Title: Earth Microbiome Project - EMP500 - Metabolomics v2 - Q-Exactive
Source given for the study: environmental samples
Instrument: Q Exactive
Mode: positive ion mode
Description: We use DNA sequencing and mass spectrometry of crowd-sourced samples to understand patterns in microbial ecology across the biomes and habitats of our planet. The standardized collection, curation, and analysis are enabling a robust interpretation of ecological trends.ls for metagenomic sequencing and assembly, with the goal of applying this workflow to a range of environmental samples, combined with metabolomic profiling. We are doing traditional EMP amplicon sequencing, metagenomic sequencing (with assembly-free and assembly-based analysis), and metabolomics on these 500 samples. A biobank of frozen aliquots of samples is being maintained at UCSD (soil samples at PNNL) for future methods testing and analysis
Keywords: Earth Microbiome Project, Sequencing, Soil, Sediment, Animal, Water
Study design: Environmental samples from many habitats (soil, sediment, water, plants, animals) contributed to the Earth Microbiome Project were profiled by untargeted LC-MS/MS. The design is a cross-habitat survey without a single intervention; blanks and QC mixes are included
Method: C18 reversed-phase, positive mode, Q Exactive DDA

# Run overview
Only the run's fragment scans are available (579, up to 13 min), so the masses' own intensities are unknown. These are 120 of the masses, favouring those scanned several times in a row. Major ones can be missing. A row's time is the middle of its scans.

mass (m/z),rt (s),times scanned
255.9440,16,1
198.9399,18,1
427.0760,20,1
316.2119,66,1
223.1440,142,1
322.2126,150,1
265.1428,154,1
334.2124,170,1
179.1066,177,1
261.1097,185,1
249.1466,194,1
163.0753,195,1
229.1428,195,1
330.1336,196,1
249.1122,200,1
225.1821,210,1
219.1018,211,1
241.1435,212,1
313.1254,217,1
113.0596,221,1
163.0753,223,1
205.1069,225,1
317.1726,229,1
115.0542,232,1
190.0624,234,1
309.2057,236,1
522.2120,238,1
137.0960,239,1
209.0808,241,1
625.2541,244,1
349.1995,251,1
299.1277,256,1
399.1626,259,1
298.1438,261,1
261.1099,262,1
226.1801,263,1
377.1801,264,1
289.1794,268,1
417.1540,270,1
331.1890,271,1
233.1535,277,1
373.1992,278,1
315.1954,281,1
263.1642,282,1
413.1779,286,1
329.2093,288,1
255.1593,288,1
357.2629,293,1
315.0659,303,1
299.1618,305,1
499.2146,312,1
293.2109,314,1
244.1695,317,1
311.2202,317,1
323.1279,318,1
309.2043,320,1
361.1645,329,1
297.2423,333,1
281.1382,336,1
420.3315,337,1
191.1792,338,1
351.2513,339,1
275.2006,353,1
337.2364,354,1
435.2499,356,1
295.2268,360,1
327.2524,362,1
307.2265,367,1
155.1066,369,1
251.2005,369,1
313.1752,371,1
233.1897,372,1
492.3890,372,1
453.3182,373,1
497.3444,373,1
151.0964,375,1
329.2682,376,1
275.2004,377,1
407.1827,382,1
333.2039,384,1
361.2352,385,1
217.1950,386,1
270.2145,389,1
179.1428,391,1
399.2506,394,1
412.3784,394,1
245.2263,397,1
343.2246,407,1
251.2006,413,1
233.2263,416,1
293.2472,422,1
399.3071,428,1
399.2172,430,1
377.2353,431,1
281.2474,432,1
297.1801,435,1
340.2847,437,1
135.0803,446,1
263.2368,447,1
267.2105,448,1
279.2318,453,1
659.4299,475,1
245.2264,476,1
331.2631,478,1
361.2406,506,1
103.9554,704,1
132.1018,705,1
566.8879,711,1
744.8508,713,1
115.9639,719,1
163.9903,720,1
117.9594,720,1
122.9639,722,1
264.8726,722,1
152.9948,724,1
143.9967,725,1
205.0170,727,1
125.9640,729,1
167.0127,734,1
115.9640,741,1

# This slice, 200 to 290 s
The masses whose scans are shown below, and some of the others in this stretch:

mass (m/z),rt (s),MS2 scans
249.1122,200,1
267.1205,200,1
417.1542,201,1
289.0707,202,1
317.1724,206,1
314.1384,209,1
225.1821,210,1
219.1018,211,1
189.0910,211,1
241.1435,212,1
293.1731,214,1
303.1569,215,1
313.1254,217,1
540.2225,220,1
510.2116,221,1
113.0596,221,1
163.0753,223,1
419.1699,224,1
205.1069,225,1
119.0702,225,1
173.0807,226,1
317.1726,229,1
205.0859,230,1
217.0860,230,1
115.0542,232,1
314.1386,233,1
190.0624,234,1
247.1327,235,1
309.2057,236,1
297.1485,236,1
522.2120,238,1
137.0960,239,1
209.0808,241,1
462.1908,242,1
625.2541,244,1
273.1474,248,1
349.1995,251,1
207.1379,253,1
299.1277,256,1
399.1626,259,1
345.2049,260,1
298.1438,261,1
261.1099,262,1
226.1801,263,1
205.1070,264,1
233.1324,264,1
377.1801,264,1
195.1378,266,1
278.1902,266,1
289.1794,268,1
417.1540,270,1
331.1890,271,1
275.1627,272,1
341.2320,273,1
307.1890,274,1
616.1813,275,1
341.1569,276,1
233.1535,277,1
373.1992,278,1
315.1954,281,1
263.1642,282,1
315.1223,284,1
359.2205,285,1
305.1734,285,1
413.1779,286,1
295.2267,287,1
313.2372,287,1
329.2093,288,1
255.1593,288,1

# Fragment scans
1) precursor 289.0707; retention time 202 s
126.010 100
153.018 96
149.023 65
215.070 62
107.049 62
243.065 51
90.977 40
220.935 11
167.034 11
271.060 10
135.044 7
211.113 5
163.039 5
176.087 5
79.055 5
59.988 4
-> [M+H]+ of C15H12O6; probably Dihydrokaempferol, O=C1c2c(O)cc(O)cc2OC(c2ccc(O)cc2)C1O or a near isomer. Estimated probability 0.89. Likely class: Flavonoids.
Peaks: 79.055 = C6H7+ | 107.049 = C7H7O+ | 135.044 = C8H7O2+ | 149.023 = C8H5O3+ | 153.018 = C7H5O4+ | 163.039 = C9H7O3+ | 167.034 = C8H7O4+ | 215.070 = C13H11O3+ (loss of C2H2O3) | 243.065 = C14H11O4+ (loss of CH2O2) | 271.060 = C15H11O5+ (loss of H2O)
Structure candidates for C15H12O6 [M+H]+, most likely first: 0.48 Dihydrokaempferol, O=C1c2c(O)cc(O)cc2OC(c2ccc(O)cc2)C1O | 0.52 not listed

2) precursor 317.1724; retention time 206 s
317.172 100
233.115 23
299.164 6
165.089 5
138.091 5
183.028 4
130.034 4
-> Tentative composition C17H26NaO4+. Estimated probability 0.50.
Peaks: 165.089 = C8H14NaO2+ | 233.115 = C12H18NaO3+ (loss of C5H8O) | 317.172 = precursor

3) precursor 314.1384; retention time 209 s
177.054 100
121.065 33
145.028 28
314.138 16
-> Neutral formula C18H19NO4 ([M+H]+); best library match feruloyltyramine, SMILES COc1cc(C=CC(=O)NCCc2ccc(O)cc2)ccc1O. (Phenols).
Peaks: 121.065 = C8H9O+ | 145.028 = C9H5O2+ | 177.054 = C10H9O3+ feruloyl acylium | 314.138 = precursor

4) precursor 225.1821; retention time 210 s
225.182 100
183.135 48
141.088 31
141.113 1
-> Ion C10H21N6+, likely [M+H]+ of C10H20N6; structure open. Estimated probability 0.99.
Peaks: 183.135 = C7H15N6+ (loss of C3H6) | 225.182 = precursor
Structure candidates for C10H20N6 [M+H]+, most likely first: 0.47 CNc1nc(NC(C)C)nc(NC(C)C)n1 | 0.12 CCNc1nc(NCC)nc(NC(C)C)n1 | 0.41 not listed

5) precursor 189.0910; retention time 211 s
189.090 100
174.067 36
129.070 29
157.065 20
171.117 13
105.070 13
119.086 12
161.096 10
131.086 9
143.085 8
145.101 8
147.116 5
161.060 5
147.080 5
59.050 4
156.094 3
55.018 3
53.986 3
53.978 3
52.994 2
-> Ion formula C12H13O2+; adduct and structure open. Estimated probability 1.00.
Peaks: 55.018 = C3H3O+ | 59.050 = C3H7O+ | 105.070 = C8H9+ (loss of C4H4O2) | 119.086 = C9H11+ (loss of C3H2O2) | 129.070 = C10H9+ (loss of C2H4O2) | 131.086 = C10H11+ (loss of C2H2O2) | 143.085 = C11H11+ (loss of CH2O2) | 145.101 = C11H13+ (loss of CO2) | 147.080 = C10H11O+ (loss of C2H2O) | 157.065 = C11H9O+ (loss of CH4O) | 161.060 = C10H9O2+ (loss of C2H4) | 161.096 = C11H13O+ (loss of CO) | 174.067 = C11H10O2+• | 189.090 = precursor

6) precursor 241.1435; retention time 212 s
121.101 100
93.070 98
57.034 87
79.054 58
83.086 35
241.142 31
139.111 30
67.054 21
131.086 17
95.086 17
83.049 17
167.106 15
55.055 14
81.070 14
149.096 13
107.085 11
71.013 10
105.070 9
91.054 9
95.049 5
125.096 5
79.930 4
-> Ion formula C13H21O4+; adduct and structure open. Estimated probability 0.99.
Peaks: 55.055 = C4H7+ | 57.034 = C3H5O+ | 67.054 = C5H7+ | 71.013 = C3H3O2+ | 79.054 = C6H7+ | 81.070 = C6H9+ | 83.049 = C5H7O+ | 83.086 = C6H11+ | 91.054 = C7H7+ | 93.070 = C7H9+ | 95.049 = C6H7O+ | 95.086 = C7H11+ | 105.070 = C8H9+ | 107.085 = C8H11+ | 121.101 = C9H13+ | 125.096 = C8H13O+ | 131.086 = C10H11+ | 139.111 = C9H15O+ | 149.096 = C10H13O+ (loss of C3H8O3) | 167.106 = C10H15O2+ (loss of C3H6O2) | 241.142 = precursor

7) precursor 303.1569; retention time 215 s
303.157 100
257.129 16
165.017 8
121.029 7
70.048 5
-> Ion formula C16H24NaO4+; adduct and structure open. This ion alone may not settle the call.

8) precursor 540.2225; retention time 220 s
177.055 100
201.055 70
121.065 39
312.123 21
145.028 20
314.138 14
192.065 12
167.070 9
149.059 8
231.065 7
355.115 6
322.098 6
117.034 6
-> Tentatively COc1cc(C=CC(=O)NCCc2ccc(O)cc2)ccc1OC(CO)C(O)c1cc(OC)c(O)c(OC)c1 (C29H33NO9, [M+H]+). Estimated probability 0.66.
Peaks: 117.034 = C8H5O+ | 121.065 = C8H9O+ | 145.028 = C9H5O2+ | 149.059 = C9H9O2+ | 167.070 = C9H11O3+ | 177.055 = C10H9O3+ | 192.065 = C10H10NO3+ | 201.055 = C12H9O3+ | 231.065 = C13H11O4+ | 312.123 = C18H18NO4+ | 314.138 = C18H20NO4+
Structure candidates for C29H33NO9 [M+H]+, most likely first: 0.66 COc1cc(C=CC(=O)NCCc2ccc(O)cc2)ccc1OC(CO)C(O)c1cc(OC)c(O)c(OC)c1 | 0.34 not listed

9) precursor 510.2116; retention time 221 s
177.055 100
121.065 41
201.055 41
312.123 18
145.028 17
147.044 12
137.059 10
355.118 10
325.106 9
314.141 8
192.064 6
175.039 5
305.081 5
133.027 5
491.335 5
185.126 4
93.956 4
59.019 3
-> [M+H]+ of C28H31NO8, probably Erythro-canabisine H, COc1cc(C(O)C(CO)Oc2ccc(C=CC(=O)NCCc3ccc(O)cc3)cc2OC)ccc1O. Estimated probability 0.75. Likely class: Lignan glycosides.
Peaks: 121.065 = C8H9O+ | 133.027 = C8H5O2+ | 137.059 = C8H9O2+ | 145.028 = C9H5O2+ | 147.044 = C9H7O2+ coumaroyl acylium | 175.039 = C10H7O3+ | 177.055 = C10H9O3+ feruloyl acylium | 201.055 = C12H9O3+ | 305.081 = C19H13O4+ | 312.123 = C18H18NO4+ | 355.118 = C20H19O6+
Structure candidates for C28H31NO8 [M+H]+, most likely first: 0.75 Erythro-canabisine H, COc1cc(C(O)C(CO)Oc2ccc(C=CC(=O)NCCc3ccc(O)cc3)cc2OC)ccc1O | 0.25 not listed

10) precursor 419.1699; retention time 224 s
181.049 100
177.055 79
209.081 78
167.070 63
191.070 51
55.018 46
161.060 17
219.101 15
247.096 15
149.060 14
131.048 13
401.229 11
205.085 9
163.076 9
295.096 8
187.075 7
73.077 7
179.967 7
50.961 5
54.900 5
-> Ion formula C22H27O8+; adduct and structure open. Estimated probability 1.00.
Peaks: 55.018 = C3H3O+ | 131.048 = C9H7O+ | 149.060 = C9H9O2+ | 161.060 = C10H9O2+ | 163.076 = C10H11O2+ | 167.070 = C9H11O3+ | 177.055 = C10H9O3+ | 181.049 = C9H9O4+ | 187.075 = C12H11O2+ | 191.070 = C11H11O3+ | 205.085 = C12H13O3+ | 209.081 = C11H13O4+ | 219.101 = C13H15O3+ | 247.096 = C14H15O4+
Structure candidates, most likely first: 0.13 syringaresinol, COc1cc(C2OCC3C(c4cc(OC)c(O)c(OC)c4)OCC23)cc(OC)c1O as [M+H]+ | 0.04 COc1cc(C(O)C(CO)Oc2c(OC)cc(C=CCO)cc2OC)cc(OC)c1O as [M+H-H2O]+ | 0.04 COc1cc(C2OC(c3cc(OC)c(O)c(OC)c3)C(CO)C2CO)cc(OC)c1O as [M+H-H2O]+ | 0.79 not listed

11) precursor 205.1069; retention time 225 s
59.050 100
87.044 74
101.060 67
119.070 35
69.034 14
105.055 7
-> Ion C9H17O5+, likely [M+H]+ of C9H16O5; structure open. Estimated probability 0.98.
Peaks: 59.050 = C3H7O+ | 69.034 = C4H5O+ | 87.044 = C4H7O2+ | 101.060 = C5H9O2+ | 105.055 = C4H9O3+ | 119.070 = C5H11O3+ (loss of C4H6O2)
Structure candidates for C9H16O5 [M+H]+, most likely first: 0.11 [(2R)-4-methoxy-4-oxobutan-2-yl] (3R)-3-hydroxybutanoate, COC(=O)CC(C)OC(=O)CC(C)O (in silico) | 0.89 not listed

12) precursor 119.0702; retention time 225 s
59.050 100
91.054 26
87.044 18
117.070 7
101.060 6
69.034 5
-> Ion C5H11O3+, likely [M+H]+ of C5H10O3; structure open. Estimated probability 0.98.
Peaks: 59.050 = C3H7O+ (loss of C2H4O2) | 69.034 = C4H5O+ | 87.044 = C4H7O2+ (loss of CH4O) | 101.060 = C5H9O2+ (loss of H2O)
Structure candidates for C5H10O3 [M+H]+, most likely first: 0.12 COC(=O)CC(C)O | 0.10 3-hydroxypentanoic acid, CCC(O)CC(=O)O | 0.05 3-methoxybutanoic acid, COC(C)CC(=O)O | 0.73 not listed

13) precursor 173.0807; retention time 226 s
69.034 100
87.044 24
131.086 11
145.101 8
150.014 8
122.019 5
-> Ion formula C8H13O4+; adduct and structure open. Estimated probability 0.98.
Peaks: 69.034 = C4H5O+ | 87.044 = C4H7O2+ (loss of C4H6O2)

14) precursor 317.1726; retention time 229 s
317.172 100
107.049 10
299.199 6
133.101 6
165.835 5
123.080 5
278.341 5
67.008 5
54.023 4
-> Ion formula C17H26NaO4+; adduct and structure open. This ion alone may not settle the call.

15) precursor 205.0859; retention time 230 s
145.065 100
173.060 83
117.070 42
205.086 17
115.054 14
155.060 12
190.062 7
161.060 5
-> Ion formula C12H13O3+; adduct and structure open. Estimated probability 1.00. Likely class: Naphthalenes.
Peaks: 115.054 = C9H7+ (loss of C3H6O3) | 117.070 = C9H9+ (loss of C3H4O3) | 145.065 = C10H9O+ (loss of C2H4O2) | 161.060 = C10H9O2+ (loss of C2H4O) | 173.060 = C11H9O2+ (loss of CH4O) | 205.086 = precursor

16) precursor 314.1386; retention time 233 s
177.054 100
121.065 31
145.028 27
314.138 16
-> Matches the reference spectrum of feruloyltyramine. Formula C18H19NO4, ion [M+H]+, structure COc1cc(C=CC(=O)NCCc2ccc(O)cc2)ccc1O.
Peaks: 121.065 = C8H9O+ | 145.028 = C9H5O2+ | 177.054 = C10H9O3+ feruloyl acylium | 314.138 = precursor

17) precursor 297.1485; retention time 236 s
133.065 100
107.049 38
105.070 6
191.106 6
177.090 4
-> Ion formula C19H21O3+; adduct and structure open. Estimated probability 1.00.
Peaks: 105.070 = C8H9+ | 107.049 = C7H7O+ | 133.065 = C9H9O+ | 191.106 = C12H15O2+

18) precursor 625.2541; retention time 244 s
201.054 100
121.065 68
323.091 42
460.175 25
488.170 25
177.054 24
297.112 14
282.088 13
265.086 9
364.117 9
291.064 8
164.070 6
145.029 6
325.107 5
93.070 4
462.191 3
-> [M+H]+ of C36H36N2O8; a weak lead is Cannabisin D, COc1cc(C2c3cc(O)c(OC)cc3C=C(C(=O)NCCc3ccc(O)cc3)C2C(=O)NCCc2ccc(O)cc2)ccc1O or something close to it. Estimated probability 0.52.
Peaks: 93.070 = C7H9+ | 121.065 = C8H9O+ | 145.029 = C9H5O2+ | 164.070 = C9H10NO2+ | 177.054 = C10H9O3+ | 201.054 = C12H9O3+ | 265.086 = C17H13O3+ | 282.088 = C17H14O4+• | 297.112 = C18H17O4+ | 323.091 = C19H15O5+ | 325.107 = C19H17O5+ | 364.117 = C21H18NO5+ | 460.175 = C27H26NO6+ | 488.170 = C28H26NO7+
Structure candidates for C36H36N2O8 [M+H]+, most likely first: 0.32 Cannabisin D, COc1cc(C2c3cc(O)c(OC)cc3C=C(C(=O)NCCc3ccc(O)cc3)C2C(=O)NCCc2ccc(O)cc2)ccc1O | 0.08 COc1cc(C2c3cc(O)c(OC)cc3C(=CC(=O)NCCc3ccc(O)cc3)C2C(=O)NCCc2ccc(O)cc2)ccc1O | 0.06 Grossamide or its isomer, COc1cc(C2Oc3c(OC)cc(C=CC(=O)NCCc4ccc(O)cc4)cc3C2C(=O)NCCc2ccc(O)cc2)ccc1O | 0.03 Heliotropamide, COc1cc(C=C2C(=O)N(CCc3ccc(O)cc3)C(c3ccc(O)c(OC)c3)C2C(=O)NCCc2ccc(O)cc2)ccc1O | 0.03 COc1cc(C=C(C(=O)NCCc2ccc(O)cc2)C(=Cc2ccc(O)c(OC)c2)C(=O)NCCc2ccc(O)cc2)ccc1O | 0.48 not listed

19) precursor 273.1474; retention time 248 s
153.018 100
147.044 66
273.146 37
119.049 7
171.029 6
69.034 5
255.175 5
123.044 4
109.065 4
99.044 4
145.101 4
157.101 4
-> Tentative composition C17H21O3+. A better scan would help confirm this.

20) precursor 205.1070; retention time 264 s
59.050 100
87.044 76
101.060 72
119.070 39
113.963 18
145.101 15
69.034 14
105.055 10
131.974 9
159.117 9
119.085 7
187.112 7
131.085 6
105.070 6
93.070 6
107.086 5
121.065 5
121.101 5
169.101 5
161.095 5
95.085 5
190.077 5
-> Losses from the precursor: C6H10O4 to 59.050. Formula candidates: C9H17O5+ 0.75. The first would be C9H16O5 as [M+H]+. If C9H17O5+: fragments: 121.065 C8H9O+, 119.070 C5H11O3+, 107.086 C8H11+, 105.070 C8H9+, 105.055 C4H9O3+, 101.060 C5H9O2+, 95.085 C7H11+, 93.070 C7H9+, 87.044 C4H7O2+, 69.034 C4H5O+, 59.050 C3H7O+. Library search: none. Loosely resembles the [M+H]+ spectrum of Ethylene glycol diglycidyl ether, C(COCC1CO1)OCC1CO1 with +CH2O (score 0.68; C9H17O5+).

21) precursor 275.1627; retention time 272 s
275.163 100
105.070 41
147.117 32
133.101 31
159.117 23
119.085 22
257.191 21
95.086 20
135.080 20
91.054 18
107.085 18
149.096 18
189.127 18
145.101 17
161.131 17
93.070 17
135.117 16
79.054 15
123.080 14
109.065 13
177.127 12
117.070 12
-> Small ions: 159.117 C12H15+, 149.096 C10H13O+, 147.117 C11H15+, 145.101 C11H13+, 135.117 C10H15+, 135.080 C9H11O+, 133.101 C10H13+, 123.080 C8H11O+, 119.085 C9H11+, 117.070 C9H9+, 109.065 C7H9O+, 107.085 C8H11+, 105.070 C8H9+, 95.086 C7H11+, 93.070 C7H9+, 91.054 C7H7+, 79.054 C6H7+. Often a marker: 91.054 (benzyl or tropylium); isomers are possible. No confident formula. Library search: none.

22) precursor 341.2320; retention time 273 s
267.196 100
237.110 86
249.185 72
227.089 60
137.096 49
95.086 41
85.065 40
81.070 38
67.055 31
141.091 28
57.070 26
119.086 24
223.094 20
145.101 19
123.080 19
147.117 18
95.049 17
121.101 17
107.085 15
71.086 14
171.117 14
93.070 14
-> Tentative composition C19H33O5+. Estimated probability 0.56.
Peaks: 57.070 = C4H9+ | 67.055 = C5H7+ | 71.086 = C5H11+ | 81.070 = C6H9+ | 85.065 = C5H9O+ | 93.070 = C7H9+ | 95.049 = C6H7O+ | 95.086 = C7H11+ | 107.085 = C8H11+ | 119.086 = C9H11+ | 121.101 = C9H13+ | 123.080 = C8H11O+ | 137.096 = C9H13O+ | 141.091 = C8H13O2+ | 145.101 = C11H13+ | 147.117 = C11H15+ | 171.117 = C13H15+ | 249.185 = C16H25O2+ (loss of C3H8O3) | 267.196 = C16H27O3+ (loss of C3H6O2)

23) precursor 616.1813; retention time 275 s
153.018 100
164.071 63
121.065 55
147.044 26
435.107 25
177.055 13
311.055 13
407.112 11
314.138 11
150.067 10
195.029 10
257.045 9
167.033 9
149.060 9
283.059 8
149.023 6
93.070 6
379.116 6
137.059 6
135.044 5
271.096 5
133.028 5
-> Tentative composition C33H30NO11+. Estimated probability 0.76.
Peaks: 93.070 = C7H9+ | 121.065 = C8H9O+ | 133.028 = C8H5O2+ | 135.044 = C8H7O2+ | 137.059 = C8H9O2+ | 147.044 = C9H7O2+ | 149.023 = C8H5O3+ | 149.060 = C9H9O2+ | 150.067 = C9H10O2+• | 153.018 = C7H5O4+ | 164.071 = C9H10NO2+ | 177.055 = C10H9O3+ | 195.029 = C9H7O5+ | 257.045 = C14H9O5+ | 271.096 = C16H15O4+ | 283.059 = C16H11O5+ | 311.055 = C17H11O6+ | 314.138 = C18H20NO4+ | 407.112 = C23H19O7+ | 435.107 = C24H19O8+

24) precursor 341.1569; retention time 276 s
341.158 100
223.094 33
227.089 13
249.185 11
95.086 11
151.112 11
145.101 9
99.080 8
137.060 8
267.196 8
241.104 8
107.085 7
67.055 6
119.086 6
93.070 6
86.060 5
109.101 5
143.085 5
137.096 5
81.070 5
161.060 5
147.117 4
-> Ion C15H26NaO7+, likely [M+Na]+ of C15H26O7; structure open. A better scan would help confirm this. Estimated probability 0.91.
Peaks: 67.055 = C5H7+ | 81.070 = C6H9+ | 93.070 = C7H9+ | 95.086 = C7H11+ | 99.080 = C6H11O+ | 107.085 = C8H11+ | 109.101 = C8H13+ | 119.086 = C9H11+ | 137.060 = C8H9O2+ | 137.096 = C9H13O+ | 143.085 = C11H11+ | 145.101 = C11H13+ | 147.117 = C11H15+ | 151.112 = C10H15O+ | 161.060 = C10H9O2+ | 223.094 = C10H16NaO4+ | 227.089 = C9H16NaO5+ | 241.104 = C10H18NaO5+ | 341.158 = precursor

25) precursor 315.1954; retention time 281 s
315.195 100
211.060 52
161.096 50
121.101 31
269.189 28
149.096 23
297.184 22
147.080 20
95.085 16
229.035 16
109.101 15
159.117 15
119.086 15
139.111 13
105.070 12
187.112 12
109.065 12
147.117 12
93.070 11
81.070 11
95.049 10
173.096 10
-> Ion formula C20H27O3+; adduct and structure open. Estimated probability 0.99.
Peaks: 81.070 = C6H9+ | 93.070 = C7H9+ | 95.049 = C6H7O+ | 95.085 = C7H11+ | 105.070 = C8H9+ | 109.065 = C7H9O+ | 109.101 = C8H13+ | 119.086 = C9H11+ | 121.101 = C9H13+ | 139.111 = C9H15O+ | 147.080 = C10H11O+ | 147.117 = C11H15+ | 149.096 = C10H13O+ | 159.117 = C12H15+ | 161.096 = C11H13O+ | 173.096 = C12H13O+ | 187.112 = C13H15O+ | 297.184 = C20H25O2+ (loss of H2O) | 315.195 = precursor

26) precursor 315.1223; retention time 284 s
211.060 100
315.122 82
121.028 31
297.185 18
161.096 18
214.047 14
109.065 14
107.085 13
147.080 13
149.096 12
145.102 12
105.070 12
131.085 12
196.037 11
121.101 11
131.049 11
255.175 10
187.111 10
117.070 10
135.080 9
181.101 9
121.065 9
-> Ion C18H19O5+, likely [M+H]+ of C18H18O5; structure open. Estimated probability 0.77.
Peaks: 105.070 = C8H9+ | 107.085 = C8H11+ | 109.065 = C7H9O+ | 117.070 = C9H9+ | 121.028 = C7H5O2+ | 121.065 = C8H9O+ | 121.101 = C9H13+ | 131.049 = C9H7O+ | 131.085 = C10H11+ | 135.080 = C9H11O+ | 145.102 = C11H13+ | 147.080 = C10H11O+ | 149.096 = C10H13O+ | 161.096 = C11H13O+ | 181.101 = C14H13+ | 187.111 = C13H15O+ | 196.037 = C9H8O5+• | 211.060 = C10H11O5+ | 315.122 = precursor

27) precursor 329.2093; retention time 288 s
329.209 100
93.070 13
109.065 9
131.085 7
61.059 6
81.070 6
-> Tentative composition C19H30NaO3+. This ion alone may not settle the call. Estimated probability 0.57.
Peaks: 81.070 = C6H9+ | 93.070 = C7H9+ | 109.065 = C7H9O+ | 131.085 = C10H11+ | 329.209 = precursor

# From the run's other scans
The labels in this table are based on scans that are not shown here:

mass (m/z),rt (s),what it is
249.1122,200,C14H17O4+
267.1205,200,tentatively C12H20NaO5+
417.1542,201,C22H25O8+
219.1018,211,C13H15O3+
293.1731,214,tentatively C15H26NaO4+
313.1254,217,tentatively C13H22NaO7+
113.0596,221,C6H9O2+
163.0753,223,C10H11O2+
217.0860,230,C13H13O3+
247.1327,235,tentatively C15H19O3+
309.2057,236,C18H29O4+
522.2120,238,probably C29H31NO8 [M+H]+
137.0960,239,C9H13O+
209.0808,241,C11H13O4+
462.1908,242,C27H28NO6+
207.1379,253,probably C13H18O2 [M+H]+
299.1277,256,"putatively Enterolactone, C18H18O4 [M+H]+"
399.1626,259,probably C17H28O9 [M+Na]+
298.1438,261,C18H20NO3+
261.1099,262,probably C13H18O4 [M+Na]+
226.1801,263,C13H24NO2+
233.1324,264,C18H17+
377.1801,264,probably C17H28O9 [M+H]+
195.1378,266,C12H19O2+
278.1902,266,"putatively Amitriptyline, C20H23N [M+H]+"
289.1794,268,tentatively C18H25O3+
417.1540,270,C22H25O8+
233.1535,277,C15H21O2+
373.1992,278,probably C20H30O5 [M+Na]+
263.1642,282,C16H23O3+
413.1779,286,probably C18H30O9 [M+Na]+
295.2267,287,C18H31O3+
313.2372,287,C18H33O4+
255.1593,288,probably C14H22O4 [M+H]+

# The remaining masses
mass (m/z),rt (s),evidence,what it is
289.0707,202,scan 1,"likely Dihydrokaempferol or an isomer, C15H12O6 [M+H]+"
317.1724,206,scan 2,tentatively C17H26NaO4+
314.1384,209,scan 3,"putatively feruloyltyramine, C18H19NO4 [M+H]+"
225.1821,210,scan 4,probably C10H20N6 [M+H]+
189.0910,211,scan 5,C12H13O2+
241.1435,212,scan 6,C13H21O4+
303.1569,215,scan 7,probably C16H24NaO4+
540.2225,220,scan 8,"tentatively COc1cc(C=CC(=O)NCCc2ccc(O)cc2)ccc1OC(CO)C(O)c1cc(OC)c(O)c(OC)c1, C29H33NO9 [M+H]+"
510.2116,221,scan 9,"likely Erythro-canabisine H, C28H31NO8 [M+H]+"
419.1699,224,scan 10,C22H27O8+
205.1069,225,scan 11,probably C9H16O5 [M+H]+
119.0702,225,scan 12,probably C5H10O3 [M+H]+
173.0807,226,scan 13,C8H13O4+
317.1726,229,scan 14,probably C17H26NaO4+
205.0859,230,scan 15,C12H13O3+
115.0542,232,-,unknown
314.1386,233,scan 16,"putatively feruloyltyramine, C18H19NO4 [M+H]+"
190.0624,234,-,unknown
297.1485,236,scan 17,C19H21O3+
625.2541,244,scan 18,"tentatively Cannabisin D or an isomer, C36H36N2O8 [M+H]+"
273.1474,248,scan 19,tentatively C17H21O3+
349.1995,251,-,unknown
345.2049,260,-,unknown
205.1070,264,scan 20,unknown
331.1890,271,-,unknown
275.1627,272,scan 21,unknown
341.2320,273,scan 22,tentatively C19H33O5+
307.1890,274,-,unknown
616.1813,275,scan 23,tentatively C33H30NO11+
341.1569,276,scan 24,probably C15H26O7 [M+Na]+
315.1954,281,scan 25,C20H27O3+
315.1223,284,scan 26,probably C18H18O5 [M+H]+
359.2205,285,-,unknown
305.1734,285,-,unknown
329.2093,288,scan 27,tentatively C19H30NaO3+